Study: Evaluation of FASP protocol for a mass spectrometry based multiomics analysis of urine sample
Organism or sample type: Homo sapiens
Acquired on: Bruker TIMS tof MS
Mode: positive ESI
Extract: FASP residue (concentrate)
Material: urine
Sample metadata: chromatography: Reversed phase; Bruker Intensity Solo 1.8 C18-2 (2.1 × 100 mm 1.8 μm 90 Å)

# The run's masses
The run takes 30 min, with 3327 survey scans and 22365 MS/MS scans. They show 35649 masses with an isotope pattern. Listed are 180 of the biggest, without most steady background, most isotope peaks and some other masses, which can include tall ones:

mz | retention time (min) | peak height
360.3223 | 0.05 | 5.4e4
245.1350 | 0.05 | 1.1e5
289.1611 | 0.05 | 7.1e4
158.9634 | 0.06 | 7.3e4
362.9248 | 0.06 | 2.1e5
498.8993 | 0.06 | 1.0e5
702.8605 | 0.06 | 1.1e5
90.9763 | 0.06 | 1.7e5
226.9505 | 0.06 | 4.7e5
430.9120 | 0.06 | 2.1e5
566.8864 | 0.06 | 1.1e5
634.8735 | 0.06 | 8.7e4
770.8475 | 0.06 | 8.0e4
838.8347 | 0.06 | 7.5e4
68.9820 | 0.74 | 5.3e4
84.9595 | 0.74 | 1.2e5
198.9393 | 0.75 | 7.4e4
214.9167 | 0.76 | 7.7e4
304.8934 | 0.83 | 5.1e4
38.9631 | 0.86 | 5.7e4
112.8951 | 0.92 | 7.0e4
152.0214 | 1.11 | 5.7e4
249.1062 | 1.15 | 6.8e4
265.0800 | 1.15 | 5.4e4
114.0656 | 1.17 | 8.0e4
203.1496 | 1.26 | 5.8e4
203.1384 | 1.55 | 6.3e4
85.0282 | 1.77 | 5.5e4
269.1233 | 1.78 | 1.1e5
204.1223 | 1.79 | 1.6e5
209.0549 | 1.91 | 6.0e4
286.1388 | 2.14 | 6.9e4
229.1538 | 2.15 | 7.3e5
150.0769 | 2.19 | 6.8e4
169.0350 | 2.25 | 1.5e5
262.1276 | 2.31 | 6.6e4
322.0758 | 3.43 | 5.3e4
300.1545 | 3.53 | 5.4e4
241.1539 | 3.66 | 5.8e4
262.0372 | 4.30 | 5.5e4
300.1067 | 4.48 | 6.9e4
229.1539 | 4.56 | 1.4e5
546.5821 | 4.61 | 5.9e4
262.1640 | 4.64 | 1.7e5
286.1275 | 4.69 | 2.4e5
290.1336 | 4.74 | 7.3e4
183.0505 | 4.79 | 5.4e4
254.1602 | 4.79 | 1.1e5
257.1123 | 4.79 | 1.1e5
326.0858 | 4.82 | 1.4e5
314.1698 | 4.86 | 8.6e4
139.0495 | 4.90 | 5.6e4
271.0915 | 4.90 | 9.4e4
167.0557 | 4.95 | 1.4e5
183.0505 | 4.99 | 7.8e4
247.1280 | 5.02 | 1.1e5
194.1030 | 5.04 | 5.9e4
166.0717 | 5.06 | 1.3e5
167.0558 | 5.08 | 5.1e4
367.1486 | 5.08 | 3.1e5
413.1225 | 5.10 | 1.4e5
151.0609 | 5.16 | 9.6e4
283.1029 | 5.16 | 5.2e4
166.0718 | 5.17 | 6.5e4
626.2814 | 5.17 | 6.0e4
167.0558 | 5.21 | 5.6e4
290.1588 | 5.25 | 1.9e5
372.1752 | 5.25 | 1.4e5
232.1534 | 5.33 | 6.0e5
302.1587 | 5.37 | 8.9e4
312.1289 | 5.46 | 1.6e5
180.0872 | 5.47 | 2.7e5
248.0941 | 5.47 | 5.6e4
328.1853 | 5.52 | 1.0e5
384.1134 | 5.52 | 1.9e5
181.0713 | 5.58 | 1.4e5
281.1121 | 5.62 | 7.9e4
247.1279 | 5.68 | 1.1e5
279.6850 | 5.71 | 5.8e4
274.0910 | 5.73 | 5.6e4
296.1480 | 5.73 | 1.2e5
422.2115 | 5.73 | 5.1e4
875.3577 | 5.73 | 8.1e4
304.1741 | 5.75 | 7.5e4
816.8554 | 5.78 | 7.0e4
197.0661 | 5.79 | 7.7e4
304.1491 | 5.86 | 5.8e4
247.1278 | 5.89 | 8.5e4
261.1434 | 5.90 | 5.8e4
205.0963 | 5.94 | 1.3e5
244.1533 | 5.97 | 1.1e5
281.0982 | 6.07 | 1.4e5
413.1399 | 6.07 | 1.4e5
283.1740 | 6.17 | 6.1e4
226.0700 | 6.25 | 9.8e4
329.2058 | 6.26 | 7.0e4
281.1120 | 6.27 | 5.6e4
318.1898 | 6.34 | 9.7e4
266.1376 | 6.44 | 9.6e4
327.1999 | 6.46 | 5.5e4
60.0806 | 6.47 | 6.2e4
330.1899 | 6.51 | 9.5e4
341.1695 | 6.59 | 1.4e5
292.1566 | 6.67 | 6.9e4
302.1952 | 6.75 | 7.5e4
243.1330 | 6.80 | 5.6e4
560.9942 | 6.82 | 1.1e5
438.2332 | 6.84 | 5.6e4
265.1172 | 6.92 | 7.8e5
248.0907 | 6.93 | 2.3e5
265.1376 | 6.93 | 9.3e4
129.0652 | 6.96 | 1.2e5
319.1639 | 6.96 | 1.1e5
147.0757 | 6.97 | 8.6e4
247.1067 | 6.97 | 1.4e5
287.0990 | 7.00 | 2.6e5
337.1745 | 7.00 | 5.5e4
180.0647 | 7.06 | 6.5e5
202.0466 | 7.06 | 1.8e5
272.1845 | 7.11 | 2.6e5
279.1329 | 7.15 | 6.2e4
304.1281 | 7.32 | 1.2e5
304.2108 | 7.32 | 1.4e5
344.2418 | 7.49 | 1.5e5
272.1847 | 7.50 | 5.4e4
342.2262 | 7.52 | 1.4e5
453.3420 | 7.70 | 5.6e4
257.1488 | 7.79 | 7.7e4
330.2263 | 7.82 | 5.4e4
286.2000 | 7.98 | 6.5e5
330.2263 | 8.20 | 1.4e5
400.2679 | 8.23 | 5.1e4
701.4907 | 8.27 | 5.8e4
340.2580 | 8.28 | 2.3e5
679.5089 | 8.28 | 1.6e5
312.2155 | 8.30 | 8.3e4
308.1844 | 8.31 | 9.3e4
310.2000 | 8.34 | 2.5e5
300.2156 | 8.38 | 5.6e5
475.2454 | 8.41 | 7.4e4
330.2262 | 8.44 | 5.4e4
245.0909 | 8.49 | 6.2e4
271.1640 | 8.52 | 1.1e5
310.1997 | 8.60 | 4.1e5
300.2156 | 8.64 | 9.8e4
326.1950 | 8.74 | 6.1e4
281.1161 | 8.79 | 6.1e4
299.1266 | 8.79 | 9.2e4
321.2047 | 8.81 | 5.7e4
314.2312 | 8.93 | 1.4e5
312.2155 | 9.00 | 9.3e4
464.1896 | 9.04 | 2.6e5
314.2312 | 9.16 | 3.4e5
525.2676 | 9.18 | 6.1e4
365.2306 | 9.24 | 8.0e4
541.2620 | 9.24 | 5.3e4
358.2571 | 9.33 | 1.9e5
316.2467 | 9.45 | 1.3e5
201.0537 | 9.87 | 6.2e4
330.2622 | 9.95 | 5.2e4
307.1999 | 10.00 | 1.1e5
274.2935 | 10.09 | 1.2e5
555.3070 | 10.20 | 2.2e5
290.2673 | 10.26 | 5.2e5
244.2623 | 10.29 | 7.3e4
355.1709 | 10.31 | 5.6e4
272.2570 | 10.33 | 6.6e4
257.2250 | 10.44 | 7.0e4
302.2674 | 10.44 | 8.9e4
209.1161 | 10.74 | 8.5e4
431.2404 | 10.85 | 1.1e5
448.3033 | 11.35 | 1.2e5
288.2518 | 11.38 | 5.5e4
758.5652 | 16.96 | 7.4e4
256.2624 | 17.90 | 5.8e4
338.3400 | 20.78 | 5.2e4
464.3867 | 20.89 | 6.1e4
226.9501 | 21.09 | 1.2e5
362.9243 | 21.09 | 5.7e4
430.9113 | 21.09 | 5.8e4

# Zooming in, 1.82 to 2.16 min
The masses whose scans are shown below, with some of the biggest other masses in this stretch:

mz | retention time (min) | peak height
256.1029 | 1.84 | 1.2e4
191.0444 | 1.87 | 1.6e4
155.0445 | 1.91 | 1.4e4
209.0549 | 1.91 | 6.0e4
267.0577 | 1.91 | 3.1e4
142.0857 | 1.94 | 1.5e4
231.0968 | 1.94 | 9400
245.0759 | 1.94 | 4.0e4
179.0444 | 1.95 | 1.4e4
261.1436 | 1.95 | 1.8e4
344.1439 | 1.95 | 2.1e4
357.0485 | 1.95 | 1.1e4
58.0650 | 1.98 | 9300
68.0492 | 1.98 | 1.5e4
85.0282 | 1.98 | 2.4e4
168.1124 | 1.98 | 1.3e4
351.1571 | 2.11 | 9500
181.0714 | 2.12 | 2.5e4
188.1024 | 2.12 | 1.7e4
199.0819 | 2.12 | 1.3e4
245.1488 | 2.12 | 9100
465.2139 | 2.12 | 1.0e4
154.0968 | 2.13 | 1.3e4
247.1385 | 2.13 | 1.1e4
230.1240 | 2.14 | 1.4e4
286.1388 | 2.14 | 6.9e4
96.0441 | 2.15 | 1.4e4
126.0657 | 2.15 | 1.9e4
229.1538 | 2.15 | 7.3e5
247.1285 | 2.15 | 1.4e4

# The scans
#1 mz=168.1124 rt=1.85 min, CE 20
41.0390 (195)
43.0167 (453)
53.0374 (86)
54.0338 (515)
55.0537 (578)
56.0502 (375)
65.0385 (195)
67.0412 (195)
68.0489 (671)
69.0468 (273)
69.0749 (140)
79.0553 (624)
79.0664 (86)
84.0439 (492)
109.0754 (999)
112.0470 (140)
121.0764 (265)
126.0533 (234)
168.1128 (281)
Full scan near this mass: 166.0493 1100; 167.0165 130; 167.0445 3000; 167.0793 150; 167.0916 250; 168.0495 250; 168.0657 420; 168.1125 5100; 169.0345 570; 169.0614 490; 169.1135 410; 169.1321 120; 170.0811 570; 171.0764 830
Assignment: Best ion formula, uncertain: C8H14N3O+. (p = 0.81).
Possible structures for C8H13N3O [M+H]+ (probability): N-[2-(1-methylimidazol-4-yl)ethyl]acetamide, CC(=O)NCCc1cn(C)cn1 (0.11); N-[2-(5-methyl-1H-imidazol-4-yl)ethyl]acetamide, CC(=O)NCCc1nc[nH]c1C (0.06); not listed (0.83)

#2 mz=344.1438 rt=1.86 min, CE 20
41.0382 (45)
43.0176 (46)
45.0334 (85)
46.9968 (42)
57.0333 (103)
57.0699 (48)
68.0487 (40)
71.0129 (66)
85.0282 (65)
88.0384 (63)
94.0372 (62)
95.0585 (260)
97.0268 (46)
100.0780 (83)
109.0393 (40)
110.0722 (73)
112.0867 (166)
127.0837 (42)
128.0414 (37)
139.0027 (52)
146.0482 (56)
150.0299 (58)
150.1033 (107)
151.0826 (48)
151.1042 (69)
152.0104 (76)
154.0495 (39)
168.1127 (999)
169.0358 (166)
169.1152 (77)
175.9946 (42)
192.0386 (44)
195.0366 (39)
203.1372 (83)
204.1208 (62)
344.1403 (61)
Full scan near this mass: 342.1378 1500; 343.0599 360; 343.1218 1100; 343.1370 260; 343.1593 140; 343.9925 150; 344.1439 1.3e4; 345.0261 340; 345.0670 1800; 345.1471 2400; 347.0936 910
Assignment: Tentative formulas, best first: C14H22N3O7+ 0.33. Precursor loses C6H8O6 to 168.1127. Fragments with one fitting formula: 168.1127 C8H14N3O+, 112.0867 C5H10N3+, 71.0129 C3H3O2+, 57.0333 C3H5O+, 45.0334 C2H5O+.

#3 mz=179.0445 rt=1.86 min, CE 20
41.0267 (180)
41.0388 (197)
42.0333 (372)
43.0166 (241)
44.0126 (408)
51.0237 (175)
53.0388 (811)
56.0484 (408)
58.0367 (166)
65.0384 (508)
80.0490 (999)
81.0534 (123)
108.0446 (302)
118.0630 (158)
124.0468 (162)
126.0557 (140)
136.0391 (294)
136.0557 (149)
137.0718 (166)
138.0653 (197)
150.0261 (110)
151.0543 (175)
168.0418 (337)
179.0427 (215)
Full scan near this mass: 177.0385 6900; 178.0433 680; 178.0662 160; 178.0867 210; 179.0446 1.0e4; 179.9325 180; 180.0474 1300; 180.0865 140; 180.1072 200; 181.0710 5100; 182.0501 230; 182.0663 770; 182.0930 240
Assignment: Fragment formulas: 80.0490 C5H6N+, 65.0384 C5H5+, 53.0388 C4H5+, 44.0126 CH2NO+. Best ion formula, uncertain: C8H7N2O3+. (p = 0.55)

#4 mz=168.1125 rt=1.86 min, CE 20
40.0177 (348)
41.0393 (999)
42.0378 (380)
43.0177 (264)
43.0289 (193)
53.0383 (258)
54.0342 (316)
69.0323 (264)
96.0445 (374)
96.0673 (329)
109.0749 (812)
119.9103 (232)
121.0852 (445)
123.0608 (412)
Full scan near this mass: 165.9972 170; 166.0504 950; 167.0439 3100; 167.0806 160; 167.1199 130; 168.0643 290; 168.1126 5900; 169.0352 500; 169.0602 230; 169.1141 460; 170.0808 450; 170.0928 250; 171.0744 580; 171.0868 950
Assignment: Ion formula C8H14N3O+; adduct and structure open. This scan alone may not settle the call. (p = 0.91).
Possible structures for C8H13N3O [M+H]+ (probability): N-[3-(1H-imidazol-5-yl)propyl]acetamide, CC(=O)NCCCc1c[nH]cn1 (in silico) (0.09); N-[2-(1-methylimidazol-4-yl)ethyl]acetamide, CC(=O)NCCc1cn(C)cn1 (0.04); not listed (0.87)

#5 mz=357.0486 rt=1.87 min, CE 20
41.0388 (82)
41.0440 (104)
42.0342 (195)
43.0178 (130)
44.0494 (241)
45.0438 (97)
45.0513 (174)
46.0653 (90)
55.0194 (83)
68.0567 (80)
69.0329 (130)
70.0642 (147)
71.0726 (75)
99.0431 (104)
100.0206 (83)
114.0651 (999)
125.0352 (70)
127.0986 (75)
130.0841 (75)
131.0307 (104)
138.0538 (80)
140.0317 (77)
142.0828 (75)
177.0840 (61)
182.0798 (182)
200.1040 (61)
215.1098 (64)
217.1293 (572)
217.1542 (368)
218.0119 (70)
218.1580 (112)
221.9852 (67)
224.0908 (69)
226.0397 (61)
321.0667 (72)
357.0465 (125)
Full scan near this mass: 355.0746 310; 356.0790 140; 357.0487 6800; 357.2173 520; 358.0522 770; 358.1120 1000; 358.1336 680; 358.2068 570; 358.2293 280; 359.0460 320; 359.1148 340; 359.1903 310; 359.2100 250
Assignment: Fragments with one fitting formula: 69.0329 C4H5O+, 46.0653 C2H8N+, 44.0494 C2H6N+, 43.0178 C2H3O+, 42.0342 C2H4N+.

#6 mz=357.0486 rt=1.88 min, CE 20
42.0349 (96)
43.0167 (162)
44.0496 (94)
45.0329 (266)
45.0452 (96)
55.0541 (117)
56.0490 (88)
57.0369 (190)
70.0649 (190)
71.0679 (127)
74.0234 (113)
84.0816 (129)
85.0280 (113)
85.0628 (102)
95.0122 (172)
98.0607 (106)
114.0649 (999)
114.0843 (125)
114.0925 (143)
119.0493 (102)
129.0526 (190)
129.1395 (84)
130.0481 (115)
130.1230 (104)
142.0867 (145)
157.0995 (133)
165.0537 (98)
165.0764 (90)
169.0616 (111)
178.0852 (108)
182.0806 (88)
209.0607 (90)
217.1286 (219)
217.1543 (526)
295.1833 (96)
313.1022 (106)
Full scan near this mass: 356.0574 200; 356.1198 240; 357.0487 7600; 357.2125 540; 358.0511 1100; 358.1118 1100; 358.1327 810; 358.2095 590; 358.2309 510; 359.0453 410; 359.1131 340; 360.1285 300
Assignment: Fragments with one fitting formula: 95.0122 C5H3O2+, 74.0234 C2H4NO2+, 70.0649 C4H8N+, 55.0541 C4H7+, 45.0329 C2H5O+.

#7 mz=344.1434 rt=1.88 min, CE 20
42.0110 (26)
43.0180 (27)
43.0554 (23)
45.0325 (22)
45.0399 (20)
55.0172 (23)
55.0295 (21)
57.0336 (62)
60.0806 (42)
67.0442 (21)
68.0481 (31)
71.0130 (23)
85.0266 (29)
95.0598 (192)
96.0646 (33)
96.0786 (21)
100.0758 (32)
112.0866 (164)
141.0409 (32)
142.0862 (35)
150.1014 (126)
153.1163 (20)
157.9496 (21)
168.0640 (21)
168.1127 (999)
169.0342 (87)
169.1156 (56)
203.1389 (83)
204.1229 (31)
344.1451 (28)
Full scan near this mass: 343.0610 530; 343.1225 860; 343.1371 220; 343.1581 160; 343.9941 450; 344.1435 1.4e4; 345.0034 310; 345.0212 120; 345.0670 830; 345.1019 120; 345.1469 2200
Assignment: Tentative formulas, best first: C14H22N3O7+ 0.76. Top candidate: [M+H]+ of C14H21N3O7. If C14H22N3O7+: assigned product ions: 168.1127 C8H14N3O+, 95.0598 C5H7N2+. Precursor loses C6H8O6 to 168.1127.

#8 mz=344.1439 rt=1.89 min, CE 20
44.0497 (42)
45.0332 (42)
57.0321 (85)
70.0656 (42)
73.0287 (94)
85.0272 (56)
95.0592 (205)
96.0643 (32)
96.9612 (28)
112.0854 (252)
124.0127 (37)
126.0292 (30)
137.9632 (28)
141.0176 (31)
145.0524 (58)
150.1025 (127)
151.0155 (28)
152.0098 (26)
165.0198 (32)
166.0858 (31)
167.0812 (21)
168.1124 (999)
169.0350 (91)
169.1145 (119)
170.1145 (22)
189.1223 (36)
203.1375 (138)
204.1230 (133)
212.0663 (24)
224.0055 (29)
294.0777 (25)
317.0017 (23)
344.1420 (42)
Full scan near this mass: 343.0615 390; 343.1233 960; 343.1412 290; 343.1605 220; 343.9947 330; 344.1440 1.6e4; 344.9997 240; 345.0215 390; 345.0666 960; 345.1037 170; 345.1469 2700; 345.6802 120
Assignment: Tentative formulas, best first: C14H22N3O7+ 0.49. Precursor loses C6H8O6 to 168.1124. Fragments with one fitting formula: 168.1124 C8H14N3O+, 73.0287 C3H5O2+.

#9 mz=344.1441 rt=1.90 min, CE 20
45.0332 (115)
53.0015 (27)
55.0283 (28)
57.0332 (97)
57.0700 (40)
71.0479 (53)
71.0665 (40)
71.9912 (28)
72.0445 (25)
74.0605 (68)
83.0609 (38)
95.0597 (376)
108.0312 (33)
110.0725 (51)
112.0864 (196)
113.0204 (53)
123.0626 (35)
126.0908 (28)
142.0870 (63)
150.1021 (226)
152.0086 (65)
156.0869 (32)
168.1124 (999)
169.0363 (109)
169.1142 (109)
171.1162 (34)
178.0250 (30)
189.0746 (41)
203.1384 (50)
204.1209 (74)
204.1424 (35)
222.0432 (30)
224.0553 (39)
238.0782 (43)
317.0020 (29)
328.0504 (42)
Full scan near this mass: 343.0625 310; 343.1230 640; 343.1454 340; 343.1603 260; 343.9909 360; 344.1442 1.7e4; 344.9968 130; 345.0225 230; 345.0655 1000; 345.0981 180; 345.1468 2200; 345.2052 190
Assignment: Tentative formulas, best first: C14H22N3O7+ 0.33. Precursor loses C6H8O6 to 168.1124. Fragments with one fitting formula: 168.1124 C8H14N3O+, 150.1021 C8H12N3+, 112.0864 C5H10N3+, 95.0597 C5H7N2+, 45.0332 C2H5O+.

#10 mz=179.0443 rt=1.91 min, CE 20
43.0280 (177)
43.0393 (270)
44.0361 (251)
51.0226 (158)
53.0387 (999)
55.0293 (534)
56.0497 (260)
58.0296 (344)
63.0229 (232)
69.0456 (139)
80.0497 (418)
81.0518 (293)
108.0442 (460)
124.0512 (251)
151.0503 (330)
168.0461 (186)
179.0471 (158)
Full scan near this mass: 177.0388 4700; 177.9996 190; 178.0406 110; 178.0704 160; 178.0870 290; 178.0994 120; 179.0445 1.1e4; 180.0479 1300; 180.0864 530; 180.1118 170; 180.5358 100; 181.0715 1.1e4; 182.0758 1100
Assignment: Assigned product ions: 55.0293 C2H3N2+, 53.0387 C4H5+. Best ion formula, uncertain: C8H7N2O3+. (p = 0.58).
Possible structures for C8H6N2O3 [M+H]+ (probability): 5-(2-furanylmethylidene)imidazolidine-2,4-dione, O=C1NC(=O)C(=Cc2ccco2)N1 (0.17); 3-oxo-1,2-dihydroindazole-5-carboxylic acid, O=C(O)c1ccc2[nH][nH]c(=O)c2c1 (0.04); not listed (0.79)

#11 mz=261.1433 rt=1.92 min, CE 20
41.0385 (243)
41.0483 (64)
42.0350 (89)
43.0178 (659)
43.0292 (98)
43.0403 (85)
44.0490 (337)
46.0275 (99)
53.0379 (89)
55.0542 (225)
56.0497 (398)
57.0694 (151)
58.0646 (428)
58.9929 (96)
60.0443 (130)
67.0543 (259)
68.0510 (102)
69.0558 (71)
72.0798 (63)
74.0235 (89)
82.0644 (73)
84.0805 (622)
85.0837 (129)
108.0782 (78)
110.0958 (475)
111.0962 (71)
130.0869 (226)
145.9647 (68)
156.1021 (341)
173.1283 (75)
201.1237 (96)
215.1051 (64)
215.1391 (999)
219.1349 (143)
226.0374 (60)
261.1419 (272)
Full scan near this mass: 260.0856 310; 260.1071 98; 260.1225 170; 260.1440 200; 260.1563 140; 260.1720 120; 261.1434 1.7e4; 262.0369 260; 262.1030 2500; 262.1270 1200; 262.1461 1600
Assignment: Fragments: 215.1391 C10H19N2O3+, 110.0958 C7H12N+, 84.0805 C5H10N+, 58.0646 C3H8N+, 56.0497 C3H6N+, 43.0178 C2H3O+. C11H21N2O5+; most likely C11H20N2O5 as [M+H]+. No structure assigned. (p = 0.98) Class: Carboxylic acids and derivatives.

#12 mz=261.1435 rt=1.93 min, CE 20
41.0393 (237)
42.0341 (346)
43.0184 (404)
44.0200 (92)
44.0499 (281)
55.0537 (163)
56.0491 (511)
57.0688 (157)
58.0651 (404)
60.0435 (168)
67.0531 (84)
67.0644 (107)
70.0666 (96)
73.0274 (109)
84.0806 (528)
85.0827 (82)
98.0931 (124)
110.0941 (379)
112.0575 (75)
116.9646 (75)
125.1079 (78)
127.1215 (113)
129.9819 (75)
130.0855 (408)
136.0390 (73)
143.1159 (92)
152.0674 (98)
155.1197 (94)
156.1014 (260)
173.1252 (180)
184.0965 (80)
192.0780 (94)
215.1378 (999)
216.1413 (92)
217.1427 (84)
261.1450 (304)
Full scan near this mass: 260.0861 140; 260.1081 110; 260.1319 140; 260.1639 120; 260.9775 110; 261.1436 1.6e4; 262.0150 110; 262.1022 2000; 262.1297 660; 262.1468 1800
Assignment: [M+H]+ of C11H20N2O5; a weak lead is CC(=O)NC(CCCCNC(C)C(=O)O)C(=O)O or something close to it. (p = 0.55)

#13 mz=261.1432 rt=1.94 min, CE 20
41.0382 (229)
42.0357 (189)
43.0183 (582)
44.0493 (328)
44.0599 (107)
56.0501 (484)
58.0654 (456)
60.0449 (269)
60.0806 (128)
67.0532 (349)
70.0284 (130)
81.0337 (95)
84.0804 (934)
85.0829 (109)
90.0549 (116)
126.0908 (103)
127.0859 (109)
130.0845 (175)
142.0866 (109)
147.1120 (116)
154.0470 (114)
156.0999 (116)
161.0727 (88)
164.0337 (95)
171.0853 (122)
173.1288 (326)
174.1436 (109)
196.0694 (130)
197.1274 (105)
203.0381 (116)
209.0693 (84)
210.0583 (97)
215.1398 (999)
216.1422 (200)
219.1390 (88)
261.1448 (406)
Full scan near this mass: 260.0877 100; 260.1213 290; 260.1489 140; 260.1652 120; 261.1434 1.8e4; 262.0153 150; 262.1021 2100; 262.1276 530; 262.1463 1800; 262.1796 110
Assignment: Ion formula C11H21N2O5+; adduct and structure open. This scan alone may not settle the call. (p = 0.98)

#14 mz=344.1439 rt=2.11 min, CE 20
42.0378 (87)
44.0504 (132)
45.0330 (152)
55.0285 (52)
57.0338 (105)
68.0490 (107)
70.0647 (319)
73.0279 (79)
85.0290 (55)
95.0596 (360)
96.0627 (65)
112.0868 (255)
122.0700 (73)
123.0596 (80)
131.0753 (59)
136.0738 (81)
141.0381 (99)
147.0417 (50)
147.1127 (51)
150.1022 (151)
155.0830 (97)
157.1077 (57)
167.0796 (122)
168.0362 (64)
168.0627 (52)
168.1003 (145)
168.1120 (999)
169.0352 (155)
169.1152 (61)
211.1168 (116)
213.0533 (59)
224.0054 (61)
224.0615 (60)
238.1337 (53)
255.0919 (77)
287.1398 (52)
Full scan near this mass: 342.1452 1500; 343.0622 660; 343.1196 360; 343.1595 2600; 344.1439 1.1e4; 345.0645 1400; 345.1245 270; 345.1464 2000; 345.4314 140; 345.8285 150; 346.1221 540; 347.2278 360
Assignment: Tentative formulas, best first: C14H22N3O7+ 0.59. Top candidate: [M+H]+ of C14H21N3O7. Precursor loses C6H8O6 to 168.1120. Fragments with one fitting formula: 168.1120 C8H14N3O+, 112.0868 C5H10N3+, 95.0596 C5H7N2+, 70.0647 C4H8N+, 45.0330 C2H5O+.

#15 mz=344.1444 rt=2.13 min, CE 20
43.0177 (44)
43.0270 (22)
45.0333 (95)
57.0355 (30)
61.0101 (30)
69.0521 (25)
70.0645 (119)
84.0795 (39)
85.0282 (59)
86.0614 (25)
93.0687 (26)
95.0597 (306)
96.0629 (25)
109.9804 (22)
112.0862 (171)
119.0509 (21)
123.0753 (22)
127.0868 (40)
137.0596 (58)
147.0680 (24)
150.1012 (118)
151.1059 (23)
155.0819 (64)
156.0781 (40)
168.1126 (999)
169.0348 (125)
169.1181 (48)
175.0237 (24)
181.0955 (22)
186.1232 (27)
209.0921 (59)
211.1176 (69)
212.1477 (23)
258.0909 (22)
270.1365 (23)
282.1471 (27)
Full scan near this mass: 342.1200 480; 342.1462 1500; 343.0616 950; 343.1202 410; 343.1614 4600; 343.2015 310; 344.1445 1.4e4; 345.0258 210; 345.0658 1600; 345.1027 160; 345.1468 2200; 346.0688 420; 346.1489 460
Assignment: Tentative formulas, best first: C15H26N3O2S2+ 0.13. Precursor loses C6H8O6 to 168.1126. Fragments with one fitting formula: 168.1126 C8H14N3O+, 112.0862 C5H10N3+, 95.0597 C5H7N2+, 70.0645 C4H8N+, 45.0333 C2H5O+.

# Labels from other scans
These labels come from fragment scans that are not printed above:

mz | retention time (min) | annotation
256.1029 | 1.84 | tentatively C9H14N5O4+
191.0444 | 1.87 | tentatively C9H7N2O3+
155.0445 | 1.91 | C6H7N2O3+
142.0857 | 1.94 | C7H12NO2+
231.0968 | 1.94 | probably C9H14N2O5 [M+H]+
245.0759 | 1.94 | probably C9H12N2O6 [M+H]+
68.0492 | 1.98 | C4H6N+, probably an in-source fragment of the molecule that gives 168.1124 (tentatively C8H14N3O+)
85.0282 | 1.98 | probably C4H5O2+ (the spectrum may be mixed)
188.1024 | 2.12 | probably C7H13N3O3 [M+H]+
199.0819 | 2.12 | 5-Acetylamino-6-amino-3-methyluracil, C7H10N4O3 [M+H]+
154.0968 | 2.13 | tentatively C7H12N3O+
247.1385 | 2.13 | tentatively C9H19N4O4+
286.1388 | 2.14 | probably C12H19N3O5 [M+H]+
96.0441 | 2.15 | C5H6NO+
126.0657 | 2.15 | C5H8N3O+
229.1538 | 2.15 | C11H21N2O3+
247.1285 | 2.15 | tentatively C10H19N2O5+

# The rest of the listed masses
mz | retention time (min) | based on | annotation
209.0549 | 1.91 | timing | probably [M+H-2H2O]+ of the molecule that gives 245.0759 (C9H12N2O6)
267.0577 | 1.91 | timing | probably [M+Na]+ of the molecule that gives 245.0759 (C9H12N2O6)
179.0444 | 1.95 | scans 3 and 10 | tentatively C8H7N2O3+
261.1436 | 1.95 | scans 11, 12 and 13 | tentatively CC(=O)NC(CCCCNC(C)C(=O)O)C(=O)O or an isomer, C11H20N2O5 [M+H]+
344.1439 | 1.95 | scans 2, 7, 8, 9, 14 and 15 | unknown
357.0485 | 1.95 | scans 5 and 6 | unknown
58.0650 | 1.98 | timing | probably an in-source fragment of the molecule that gives 261.1436 (tentatively CC(=O)NC(CCCCNC(C)C(=O)O)C(=O)O or an isomer)
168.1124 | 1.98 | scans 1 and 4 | tentatively C8H14N3O+
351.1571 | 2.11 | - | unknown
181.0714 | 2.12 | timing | probably [M+H-H2O]+ of the molecule that gives 199.0819 (5-Acetylamino-6-amino-3-methyluracil)
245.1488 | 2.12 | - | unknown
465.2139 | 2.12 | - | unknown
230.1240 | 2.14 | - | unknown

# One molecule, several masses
- At 1.94 min, 3 masses probably come from one molecule, C9H12N2O6: 245.0759 [M+H]+, 267.0577 [M+Na]+ and 209.0549 [M+H-2H2O]+.
- At 1.95 min, 2 masses probably come from one molecule, tentatively CC(=O)NC(CCCCNC(C)C(=O)O)C(=O)O or an isomer (C11H20N2O5): 261.1436 [M+H]+ and 58.0650 fragment.
- At 2.12 min, 2 masses probably come from one molecule, 5-Acetylamino-6-amino-3-methyluracil (C7H10N4O3): 199.0819 [M+H]+ and 181.0714 [M+H-H2O]+.